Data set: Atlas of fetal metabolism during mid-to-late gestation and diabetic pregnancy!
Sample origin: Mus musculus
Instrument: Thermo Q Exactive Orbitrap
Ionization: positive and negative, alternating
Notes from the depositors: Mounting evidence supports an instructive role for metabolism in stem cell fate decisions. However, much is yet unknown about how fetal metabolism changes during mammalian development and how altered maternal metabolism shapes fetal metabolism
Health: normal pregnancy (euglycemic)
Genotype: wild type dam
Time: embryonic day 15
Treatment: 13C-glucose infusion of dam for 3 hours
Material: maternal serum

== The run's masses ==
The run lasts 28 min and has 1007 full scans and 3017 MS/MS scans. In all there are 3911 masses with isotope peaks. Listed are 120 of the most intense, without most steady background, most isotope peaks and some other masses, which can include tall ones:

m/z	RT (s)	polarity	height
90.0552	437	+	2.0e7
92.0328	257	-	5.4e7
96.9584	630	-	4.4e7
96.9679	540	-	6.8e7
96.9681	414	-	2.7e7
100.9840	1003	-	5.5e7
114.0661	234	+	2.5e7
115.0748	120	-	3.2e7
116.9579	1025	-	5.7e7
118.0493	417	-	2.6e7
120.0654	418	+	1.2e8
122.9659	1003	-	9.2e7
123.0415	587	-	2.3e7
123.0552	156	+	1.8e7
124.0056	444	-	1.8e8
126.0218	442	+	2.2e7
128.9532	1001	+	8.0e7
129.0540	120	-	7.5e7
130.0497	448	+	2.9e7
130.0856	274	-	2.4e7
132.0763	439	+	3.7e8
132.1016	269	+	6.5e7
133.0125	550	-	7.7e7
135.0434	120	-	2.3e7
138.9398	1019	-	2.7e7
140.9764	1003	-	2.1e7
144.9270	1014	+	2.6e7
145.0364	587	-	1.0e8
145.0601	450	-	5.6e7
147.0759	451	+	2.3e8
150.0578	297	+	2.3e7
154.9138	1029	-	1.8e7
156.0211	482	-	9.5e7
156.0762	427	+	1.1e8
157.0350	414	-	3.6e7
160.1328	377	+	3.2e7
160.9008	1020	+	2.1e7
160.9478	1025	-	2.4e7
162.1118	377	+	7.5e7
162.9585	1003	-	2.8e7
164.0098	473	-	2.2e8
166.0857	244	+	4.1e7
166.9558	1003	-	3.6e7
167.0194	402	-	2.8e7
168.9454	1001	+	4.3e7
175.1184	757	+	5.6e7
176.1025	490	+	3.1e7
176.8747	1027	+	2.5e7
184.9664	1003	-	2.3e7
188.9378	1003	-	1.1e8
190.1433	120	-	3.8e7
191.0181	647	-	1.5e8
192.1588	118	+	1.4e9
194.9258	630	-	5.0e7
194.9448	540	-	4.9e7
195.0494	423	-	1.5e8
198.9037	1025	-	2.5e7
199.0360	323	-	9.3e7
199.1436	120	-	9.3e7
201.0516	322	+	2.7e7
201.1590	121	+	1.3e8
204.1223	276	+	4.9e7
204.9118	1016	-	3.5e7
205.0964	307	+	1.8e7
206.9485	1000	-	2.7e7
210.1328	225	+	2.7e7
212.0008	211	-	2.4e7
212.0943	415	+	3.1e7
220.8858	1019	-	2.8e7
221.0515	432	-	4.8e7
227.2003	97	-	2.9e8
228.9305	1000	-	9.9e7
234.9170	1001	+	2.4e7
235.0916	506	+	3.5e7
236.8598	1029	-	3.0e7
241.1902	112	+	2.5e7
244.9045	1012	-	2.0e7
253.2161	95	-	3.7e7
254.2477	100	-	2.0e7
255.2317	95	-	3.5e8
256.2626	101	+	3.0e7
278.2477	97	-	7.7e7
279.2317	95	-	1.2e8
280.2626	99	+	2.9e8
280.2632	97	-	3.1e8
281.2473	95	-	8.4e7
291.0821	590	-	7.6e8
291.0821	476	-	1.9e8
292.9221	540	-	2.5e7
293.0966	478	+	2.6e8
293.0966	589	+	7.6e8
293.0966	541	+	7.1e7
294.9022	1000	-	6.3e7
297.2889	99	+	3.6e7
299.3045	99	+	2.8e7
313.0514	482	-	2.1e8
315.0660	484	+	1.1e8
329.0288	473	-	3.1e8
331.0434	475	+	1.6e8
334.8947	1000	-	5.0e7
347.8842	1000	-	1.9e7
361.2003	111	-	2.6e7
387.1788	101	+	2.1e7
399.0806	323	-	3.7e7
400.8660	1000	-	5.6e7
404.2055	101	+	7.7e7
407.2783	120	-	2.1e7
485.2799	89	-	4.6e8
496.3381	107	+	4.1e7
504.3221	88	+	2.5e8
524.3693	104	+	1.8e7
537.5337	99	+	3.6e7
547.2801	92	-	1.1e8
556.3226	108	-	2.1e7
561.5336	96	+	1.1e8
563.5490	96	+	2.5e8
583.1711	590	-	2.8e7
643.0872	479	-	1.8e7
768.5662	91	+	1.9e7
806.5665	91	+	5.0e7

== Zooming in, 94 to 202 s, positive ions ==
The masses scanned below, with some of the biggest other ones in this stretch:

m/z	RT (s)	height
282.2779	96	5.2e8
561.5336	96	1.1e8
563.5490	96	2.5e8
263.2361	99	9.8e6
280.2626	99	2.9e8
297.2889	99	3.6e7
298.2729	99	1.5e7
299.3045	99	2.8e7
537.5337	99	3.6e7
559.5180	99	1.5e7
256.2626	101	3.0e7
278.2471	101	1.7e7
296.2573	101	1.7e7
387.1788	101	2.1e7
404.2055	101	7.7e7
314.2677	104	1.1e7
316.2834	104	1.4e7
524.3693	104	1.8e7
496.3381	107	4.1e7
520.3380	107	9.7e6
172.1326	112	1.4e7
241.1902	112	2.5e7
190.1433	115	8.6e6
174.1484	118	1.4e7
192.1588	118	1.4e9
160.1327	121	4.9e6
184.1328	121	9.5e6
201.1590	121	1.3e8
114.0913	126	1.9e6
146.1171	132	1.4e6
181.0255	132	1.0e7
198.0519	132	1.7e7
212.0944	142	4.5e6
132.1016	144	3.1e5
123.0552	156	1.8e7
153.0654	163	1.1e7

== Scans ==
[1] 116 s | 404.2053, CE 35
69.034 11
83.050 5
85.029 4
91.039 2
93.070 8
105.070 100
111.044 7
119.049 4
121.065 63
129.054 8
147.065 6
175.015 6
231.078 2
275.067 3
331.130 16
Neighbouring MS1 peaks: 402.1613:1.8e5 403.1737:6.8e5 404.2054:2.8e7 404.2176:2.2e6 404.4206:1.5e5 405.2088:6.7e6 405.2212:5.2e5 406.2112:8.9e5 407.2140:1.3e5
Composition C22H30NO6+; not identified further. (p = 1.00).
Fragment ions:
- 69.034 C4H5O+
- 83.050 C5H7O+
- 85.029 C4H5O2+
- 93.070 C7H9+
- 105.070 C8H9+
- 111.044 C6H7O2+
- 119.049 C8H7O+
- 121.065 C8H9O+
- 129.054 C6H9O3+
- 147.065 C6H11O4+

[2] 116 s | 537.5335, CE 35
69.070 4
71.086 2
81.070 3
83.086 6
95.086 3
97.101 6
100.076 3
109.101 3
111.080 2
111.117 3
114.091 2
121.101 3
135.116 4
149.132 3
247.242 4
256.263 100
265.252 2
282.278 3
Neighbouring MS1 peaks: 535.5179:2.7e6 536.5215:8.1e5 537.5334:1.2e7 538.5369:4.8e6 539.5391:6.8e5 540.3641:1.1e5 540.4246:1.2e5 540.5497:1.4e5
Composition C34H69N2O2+; not identified further. (p = 0.90). Likely class: Fatty Acyls.
Fragment ions:
- 83.086 C6H11+
- 97.101 C7H13+
- 256.263 C16H34NO+

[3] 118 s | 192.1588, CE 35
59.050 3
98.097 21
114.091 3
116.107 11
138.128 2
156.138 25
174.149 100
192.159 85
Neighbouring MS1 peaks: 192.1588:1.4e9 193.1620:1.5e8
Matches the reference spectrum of Triisopropanolamine. Formula C9H21NO3, ion [M+H]+, structure CC(O)CN(CC(C)O)CC(C)O.
Fragment ions:
- 59.050 C3H7O+ (loss of C6H15NO2)
- 98.097 C6H12N+
- 114.091 C6H12NO+
- 116.107 C6H14NO+ (loss of C3H8O2)
- 138.128 C9H16N+ (loss of 3 H2O)
- 156.138 C9H18NO+ (loss of 2 H2O)
- 174.149 C9H20NO2+ (loss of H2O)
- 192.159 C9H22NO3+ precursor

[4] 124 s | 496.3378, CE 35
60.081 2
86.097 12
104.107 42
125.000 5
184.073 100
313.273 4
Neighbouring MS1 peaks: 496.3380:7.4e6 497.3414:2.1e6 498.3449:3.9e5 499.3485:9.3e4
LPC 16:0, C24H50NO7P, [M+H]+; lysophosphatidylcholine by its class-specific fragments.
Fragment ions:
- 86.097 C5H12N+
- 104.107 C5H14NO+
- 125.000 C2H6O4P+
- 184.073 C5H15NO4P+

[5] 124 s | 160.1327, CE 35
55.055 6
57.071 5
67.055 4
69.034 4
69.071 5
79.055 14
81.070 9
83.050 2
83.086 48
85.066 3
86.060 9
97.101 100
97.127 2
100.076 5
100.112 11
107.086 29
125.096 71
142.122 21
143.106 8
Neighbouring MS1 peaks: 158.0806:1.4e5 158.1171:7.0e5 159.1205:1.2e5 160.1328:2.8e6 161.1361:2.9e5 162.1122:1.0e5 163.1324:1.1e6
Composition C8H18NO2+; not identified further. (p = 1.00).
Fragment ions:
- 55.055 C4H7+ (loss of C4H11NO2)
- 57.071 C4H9+ (loss of C4H9NO2)
- 67.055 C5H7+
- 69.034 C4H5O+
- 69.071 C5H9+ (loss of C3H9NO2)
- 79.055 C6H7+
- 81.070 C6H9+
- 83.086 C6H11+ (loss of C2H7NO2)
- 86.060 C4H8NO+ (loss of C4H10O)
- 97.101 C7H13+ (loss of CH5NO2)
- 100.076 C5H10NO+ (loss of C3H8O)
- 100.112 C6H14N+ (loss of C2H4O2)
- 107.086 C8H11+ (loss of 2 H2O + NH3)
- 125.096 C8H13O+ (loss of H2O + NH3)
- 142.122 C8H16NO+ (loss of H2O)
- 143.106 C8H15O2+ (loss of NH3)

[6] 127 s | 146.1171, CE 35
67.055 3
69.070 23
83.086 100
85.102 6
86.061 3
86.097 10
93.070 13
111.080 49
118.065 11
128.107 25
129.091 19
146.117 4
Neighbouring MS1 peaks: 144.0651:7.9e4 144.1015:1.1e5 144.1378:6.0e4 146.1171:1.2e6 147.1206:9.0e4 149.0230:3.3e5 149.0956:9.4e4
Composition C7H16NO2+; not identified further. (p = 1.00).
Fragment ions:
- 69.070 C5H9+ (loss of C2H7NO2)
- 83.086 C6H11+ (loss of CH5NO2)
- 85.102 C6H13+ (loss of CH3NO2)
- 86.097 C5H12N+ (loss of C2H4O2)
- 93.070 C7H9+ (loss of 2 H2O + NH3)
- 111.080 C7H11O+ (loss of H2O + NH3)
- 128.107 C7H14NO+ (loss of H2O)
- 129.091 C7H13O2+ (loss of NH3)
- 146.117 C7H16NO2+ precursor

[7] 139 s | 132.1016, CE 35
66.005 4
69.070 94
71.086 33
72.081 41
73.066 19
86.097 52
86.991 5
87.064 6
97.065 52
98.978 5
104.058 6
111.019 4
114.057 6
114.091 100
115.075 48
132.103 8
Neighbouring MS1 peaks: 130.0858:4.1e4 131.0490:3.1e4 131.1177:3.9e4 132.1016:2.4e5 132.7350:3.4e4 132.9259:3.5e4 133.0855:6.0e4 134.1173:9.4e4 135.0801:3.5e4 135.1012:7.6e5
Ion C6H14NO2+, likely [M+H]+ of C6H13NO2; structure open. (p = 0.82).
Fragment ions:
- 69.070 C5H9+ (loss of CH5NO2)
- 71.086 C5H11+ (loss of CH3NO2)
- 72.081 C4H10N+ (loss of C2H4O2)
- 73.066 C4H9O+ (loss of C2H5NO)
- 86.097 C5H12N+ (loss of CH2O2)
- 97.065 C6H9O+ (loss of H2O + NH3)
- 114.091 C6H12NO+ (loss of H2O)
- 115.075 C6H11O2+ (loss of NH3)
- 132.103 C6H14NO2+ precursor
Structure candidates for C6H13NO2 [M+H]+, most likely first:
- 4-hydroxy-3-methylpentanamide, CC(O)C(C)CC(N)=O, p=0.07
- 2-hydroxy-3-methylpentanamide, CCC(C)C(O)C(N)=O, p=0.06
- other, p=0.87

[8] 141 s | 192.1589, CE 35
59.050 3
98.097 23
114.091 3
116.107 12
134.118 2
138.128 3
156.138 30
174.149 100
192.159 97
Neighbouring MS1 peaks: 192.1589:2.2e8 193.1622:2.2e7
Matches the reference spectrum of Triisopropanolamine. Formula C9H21NO3, ion [M+H]+, structure CC(O)CN(CC(C)O)CC(C)O. Stereochemistry is not determined.
Fragment ions:
- 59.050 C3H7O+ (loss of C6H15NO2)
- 98.097 C6H12N+
- 114.091 C6H12NO+
- 116.107 C6H14NO+ (loss of C3H8O2)
- 138.128 C9H16N+ (loss of 3 H2O)
- 156.138 C9H18NO+ (loss of 2 H2O)
- 174.149 C9H20NO2+ (loss of H2O)
- 192.159 C9H22NO3+ precursor

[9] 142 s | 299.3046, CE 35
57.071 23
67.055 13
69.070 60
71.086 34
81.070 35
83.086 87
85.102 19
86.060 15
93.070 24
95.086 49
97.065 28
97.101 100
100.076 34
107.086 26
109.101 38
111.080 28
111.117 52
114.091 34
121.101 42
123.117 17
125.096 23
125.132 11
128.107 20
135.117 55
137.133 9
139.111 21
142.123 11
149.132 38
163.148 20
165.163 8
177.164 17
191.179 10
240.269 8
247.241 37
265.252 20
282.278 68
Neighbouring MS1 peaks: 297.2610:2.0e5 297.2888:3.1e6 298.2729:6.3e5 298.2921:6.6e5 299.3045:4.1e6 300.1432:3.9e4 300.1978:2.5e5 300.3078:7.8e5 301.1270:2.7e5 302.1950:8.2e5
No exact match. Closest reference: FA 18:1 amide ([M+H]+ 282.2791), shifted by +17.0265 (+H3N). That gives C18H39N2O+. Probably ammonia added, most simply the ammonium adduct of the same compound; the site is not known.
Fragment ions:
- 57.071 C4H9+
- 67.055 C5H7+
- 69.070 C5H9+
- 71.086 C5H11+
- 81.070 C6H9+
- 83.086 C6H11+
- 85.102 C6H13+
- 86.060 C4H8NO+
- 93.070 C7H9+
- 95.086 C7H11+
- 97.065 C6H9O+
- 97.101 C7H13+
- 100.076 C5H10NO+ (loss of C13H29N)
- 107.086 C8H11+
- 109.101 C8H13+
- 111.080 C7H11O+
- 111.117 C8H15+ (loss of C10H24N2O)
- 114.091 C6H12NO+ (loss of C12H27N)
- 121.101 C9H13+
- 123.117 C9H15+
- 125.096 C8H13O+
- 125.132 C9H17+ (loss of C9H22N2O)
- 128.107 C7H14NO+ (loss of C11H25N)
- 135.117 C10H15+
- 137.133 C10H17+
- 139.111 C9H15O+
- 142.123 C8H16NO+ (loss of C10H23N)
- 149.132 C11H17+
- 163.148 C12H19+
- 240.269 C16H34N+ (loss of C2H5NO)
- 282.278 C18H36NO+ (loss of NH3)

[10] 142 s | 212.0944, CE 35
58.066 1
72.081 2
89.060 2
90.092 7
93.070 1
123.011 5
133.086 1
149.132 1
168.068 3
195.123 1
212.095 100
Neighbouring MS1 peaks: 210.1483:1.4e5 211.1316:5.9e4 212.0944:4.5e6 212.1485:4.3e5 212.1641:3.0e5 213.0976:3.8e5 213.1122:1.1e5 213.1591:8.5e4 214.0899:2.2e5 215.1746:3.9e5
Composition C7H18NO4S+; not identified further. (p = 0.99). Likely class: Organic sulfonic acids and derivatives.
Fragment ions:
- 58.066 C3H8N+ (loss of C4H10O4S)
- 72.081 C4H10N+ (loss of C3H8O4S)
- 89.060 C4H9O2+ (loss of C3H9NO2S)
- 90.092 C4H12NO+ (loss of C3H6O3S)
- 93.070 C7H9+
- 123.011 C3H7O3S+ (loss of C4H11NO)
- 133.086 C6H13O3+ (loss of CH5NOS)
- 168.068 C5H14NO3S+ (loss of C2H4O)
- 212.095 C7H18NO4S+ precursor

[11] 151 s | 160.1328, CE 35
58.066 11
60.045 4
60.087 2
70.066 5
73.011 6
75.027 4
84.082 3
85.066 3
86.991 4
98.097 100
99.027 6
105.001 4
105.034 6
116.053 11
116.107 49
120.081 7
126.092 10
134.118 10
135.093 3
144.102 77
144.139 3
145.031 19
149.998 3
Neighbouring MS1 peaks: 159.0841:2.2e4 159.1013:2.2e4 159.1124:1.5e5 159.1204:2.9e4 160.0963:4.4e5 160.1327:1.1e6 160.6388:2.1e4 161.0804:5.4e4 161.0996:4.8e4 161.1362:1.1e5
Composition C8H18NO2+; not identified further. (p = 0.97).
Fragment ions:
- 58.066 C3H8N+ (loss of C5H10O2)
- 70.066 C4H8N+ (loss of C4H10O2)
- 98.097 C6H12N+ (loss of C2H6O2)
- 116.107 C6H14NO+ (loss of C2H4O)
- 126.092 C7H12NO+
- 134.118 C6H16NO2+ (loss of C2H2)
- 144.102 C7H14NO2+ (loss of CH4)

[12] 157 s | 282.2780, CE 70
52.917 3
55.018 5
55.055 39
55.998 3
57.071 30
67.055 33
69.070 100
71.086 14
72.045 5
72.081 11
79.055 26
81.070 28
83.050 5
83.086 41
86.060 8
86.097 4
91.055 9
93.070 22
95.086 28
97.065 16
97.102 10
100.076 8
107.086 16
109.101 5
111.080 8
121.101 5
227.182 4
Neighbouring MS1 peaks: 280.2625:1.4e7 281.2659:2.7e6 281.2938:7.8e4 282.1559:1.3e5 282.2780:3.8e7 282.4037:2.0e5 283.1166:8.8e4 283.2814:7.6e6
This mass peaks at the same time as that of scan 9, and together they fit one molecule, C18H35NO, as [M+NH4]+ there and [M+H]+ here. So this ion is probably C18H36NO+.
Fragment ions:
- 55.018 C3H3O+
- 55.055 C4H7+
- 57.071 C4H9+
- 67.055 C5H7+
- 69.070 C5H9+
- 71.086 C5H11+
- 72.045 C3H6NO+
- 72.081 C4H10N+
- 79.055 C6H7+
- 81.070 C6H9+
- 83.050 C5H7O+ (loss of C13H29N)
- 83.086 C6H11+ (loss of C12H25NO)
- 86.060 C4H8NO+ (loss of C14H28)
- 86.097 C5H12N+ (loss of C13H24O)
- 91.055 C7H7+
- 93.070 C7H9+
- 95.086 C7H11+ (loss of C11H25NO)
- 97.065 C6H9O+ (loss of C12H27N)
- 97.102 C7H13+ (loss of C11H23NO)
- 100.076 C5H10NO+ (loss of C13H26)
- 107.086 C8H11+
- 109.101 C8H13+ (loss of C10H23NO)
- 111.080 C7H11O+ (loss of C11H25N)
- 121.101 C9H13+

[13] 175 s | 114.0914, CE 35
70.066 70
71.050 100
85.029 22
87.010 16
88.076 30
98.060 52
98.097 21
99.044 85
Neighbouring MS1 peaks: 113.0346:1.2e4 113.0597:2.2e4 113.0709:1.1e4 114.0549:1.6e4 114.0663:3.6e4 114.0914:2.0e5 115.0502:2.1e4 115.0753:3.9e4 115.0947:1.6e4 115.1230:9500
Composition C6H12NO+; not identified further. (p = 0.96).
Fragment ions:
- 70.066 C4H8N+ (loss of C2H4O)
- 71.050 C4H7O+ (loss of C2H5N)
- 88.076 C4H10NO+ (loss of C2H2)
- 98.060 C5H8NO+ (loss of CH4)

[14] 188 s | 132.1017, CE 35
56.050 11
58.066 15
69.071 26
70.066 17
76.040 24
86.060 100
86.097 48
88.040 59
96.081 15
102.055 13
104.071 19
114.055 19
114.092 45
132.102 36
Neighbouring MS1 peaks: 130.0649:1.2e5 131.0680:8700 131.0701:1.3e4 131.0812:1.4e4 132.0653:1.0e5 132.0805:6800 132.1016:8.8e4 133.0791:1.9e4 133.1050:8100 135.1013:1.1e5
Ion C6H14NO2+, likely [M+H]+ of C6H13NO2; structure open. (p = 0.97). Likely class: Carboxylic acids and derivatives.
Fragment ions:
- 56.050 C3H6N+ (loss of C3H8O2)
- 58.066 C3H8N+ (loss of C3H6O2)
- 69.071 C5H9+ (loss of CH5NO2)
- 70.066 C4H8N+ (loss of C2H6O2)
- 76.040 C2H6NO2+ (loss of C4H8)
- 86.060 C4H8NO+ (loss of C2H6O)
- 86.097 C5H12N+ (loss of CH2O2)
- 88.040 C3H6NO2+ (loss of C3H8)
- 96.081 C6H10N+ (loss of 2 H2O)
- 102.055 C4H8NO2+ (loss of C2H6)
- 104.071 C4H10NO2+ (loss of C2H4)
- 114.092 C6H12NO+ (loss of H2O)
- 132.102 C6H14NO2+ precursor
Structure candidates for C6H13NO2 [M+H]+, most likely first:
- Leucine, CC(C)CC(N)C(=O)O, p=0.24
- Isoleucine, CCC(C)C(N)C(=O)O, p=0.04
- other, p=0.72

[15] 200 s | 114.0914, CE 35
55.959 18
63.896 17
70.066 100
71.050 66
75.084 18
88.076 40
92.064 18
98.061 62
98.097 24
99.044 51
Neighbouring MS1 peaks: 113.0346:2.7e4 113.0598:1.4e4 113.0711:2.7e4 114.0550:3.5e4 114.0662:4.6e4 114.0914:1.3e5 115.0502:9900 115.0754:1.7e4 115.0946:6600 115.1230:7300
Composition C6H12NO+; not identified further. (p = 0.96).
Fragment ions:
- 70.066 C4H8N+ (loss of C2H4O)
- 71.050 C4H7O+ (loss of C2H5N)
- 88.076 C4H10NO+ (loss of C2H2)
- 98.061 C5H8NO+ (loss of CH4)

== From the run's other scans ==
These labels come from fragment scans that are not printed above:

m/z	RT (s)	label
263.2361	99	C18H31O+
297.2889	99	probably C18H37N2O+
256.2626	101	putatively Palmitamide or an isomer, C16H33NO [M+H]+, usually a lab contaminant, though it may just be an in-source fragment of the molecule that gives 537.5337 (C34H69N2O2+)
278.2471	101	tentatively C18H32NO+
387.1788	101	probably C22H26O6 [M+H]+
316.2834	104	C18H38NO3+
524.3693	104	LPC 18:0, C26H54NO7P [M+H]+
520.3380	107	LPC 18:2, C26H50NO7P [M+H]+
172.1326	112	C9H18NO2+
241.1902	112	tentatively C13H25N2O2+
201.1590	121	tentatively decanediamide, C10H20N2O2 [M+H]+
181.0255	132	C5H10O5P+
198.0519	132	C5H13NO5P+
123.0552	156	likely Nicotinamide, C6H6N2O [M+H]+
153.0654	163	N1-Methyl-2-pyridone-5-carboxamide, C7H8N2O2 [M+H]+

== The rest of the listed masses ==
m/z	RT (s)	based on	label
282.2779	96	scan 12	probably C18H35NO [M+H]+
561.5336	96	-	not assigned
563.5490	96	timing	probably [2M+H]+ of the molecule that gives 282.2779 (C18H35NO)
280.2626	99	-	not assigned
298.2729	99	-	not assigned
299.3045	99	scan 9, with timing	probably [M+NH4]+ of the molecule that gives 282.2779 (C18H35NO)
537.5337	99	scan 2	C34H69N2O2+
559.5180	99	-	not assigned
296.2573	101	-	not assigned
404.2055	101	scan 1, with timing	probably [M+NH4]+ of the molecule that gives 387.1788 (C22H26O6)
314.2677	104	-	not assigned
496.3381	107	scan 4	LPC 16:0, C24H50NO7P [M+H]+
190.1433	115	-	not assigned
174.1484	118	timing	probably [M+H-H2O]+ of the molecule that gives 192.1588 (putatively Triisopropanolamine), usually a lab contaminant
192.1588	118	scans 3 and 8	putatively Triisopropanolamine, C9H21NO3 [M+H]+, usually a lab contaminant
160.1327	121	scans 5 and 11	C8H18NO2+
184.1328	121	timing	probably [M+H-NH3]+ of the molecule that gives 201.1590 (tentatively decanediamide)
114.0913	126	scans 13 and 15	C6H12NO+
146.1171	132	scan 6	C7H16NO2+
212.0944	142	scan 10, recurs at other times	C7H18NO4S+ (perhaps background, or a peak's tail)
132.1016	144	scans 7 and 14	probably C6H13NO2 [M+H]+

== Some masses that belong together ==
- At 96 s, 3 masses probably come from one molecule, C18H35NO: 282.2779 [M+H]+, 299.3045 [M+NH4]+ and 563.5490 [2M+H]+.
- At 101 s, 2 masses probably come from one molecule, C22H26O6: 387.1788 [M+H]+ and 404.2055 [M+NH4]+.
- At 118 s, 2 masses probably come from one molecule, putatively Triisopropanolamine (C9H21NO3), usually a lab contaminant: 192.1588 [M+H]+ and 174.1484 [M+H-H2O]+.
- At 121 s, 2 masses probably come from one molecule, tentatively decanediamide (C10H20N2O2): 201.1590 [M+H]+ and 184.1328 [M+H-NH3]+.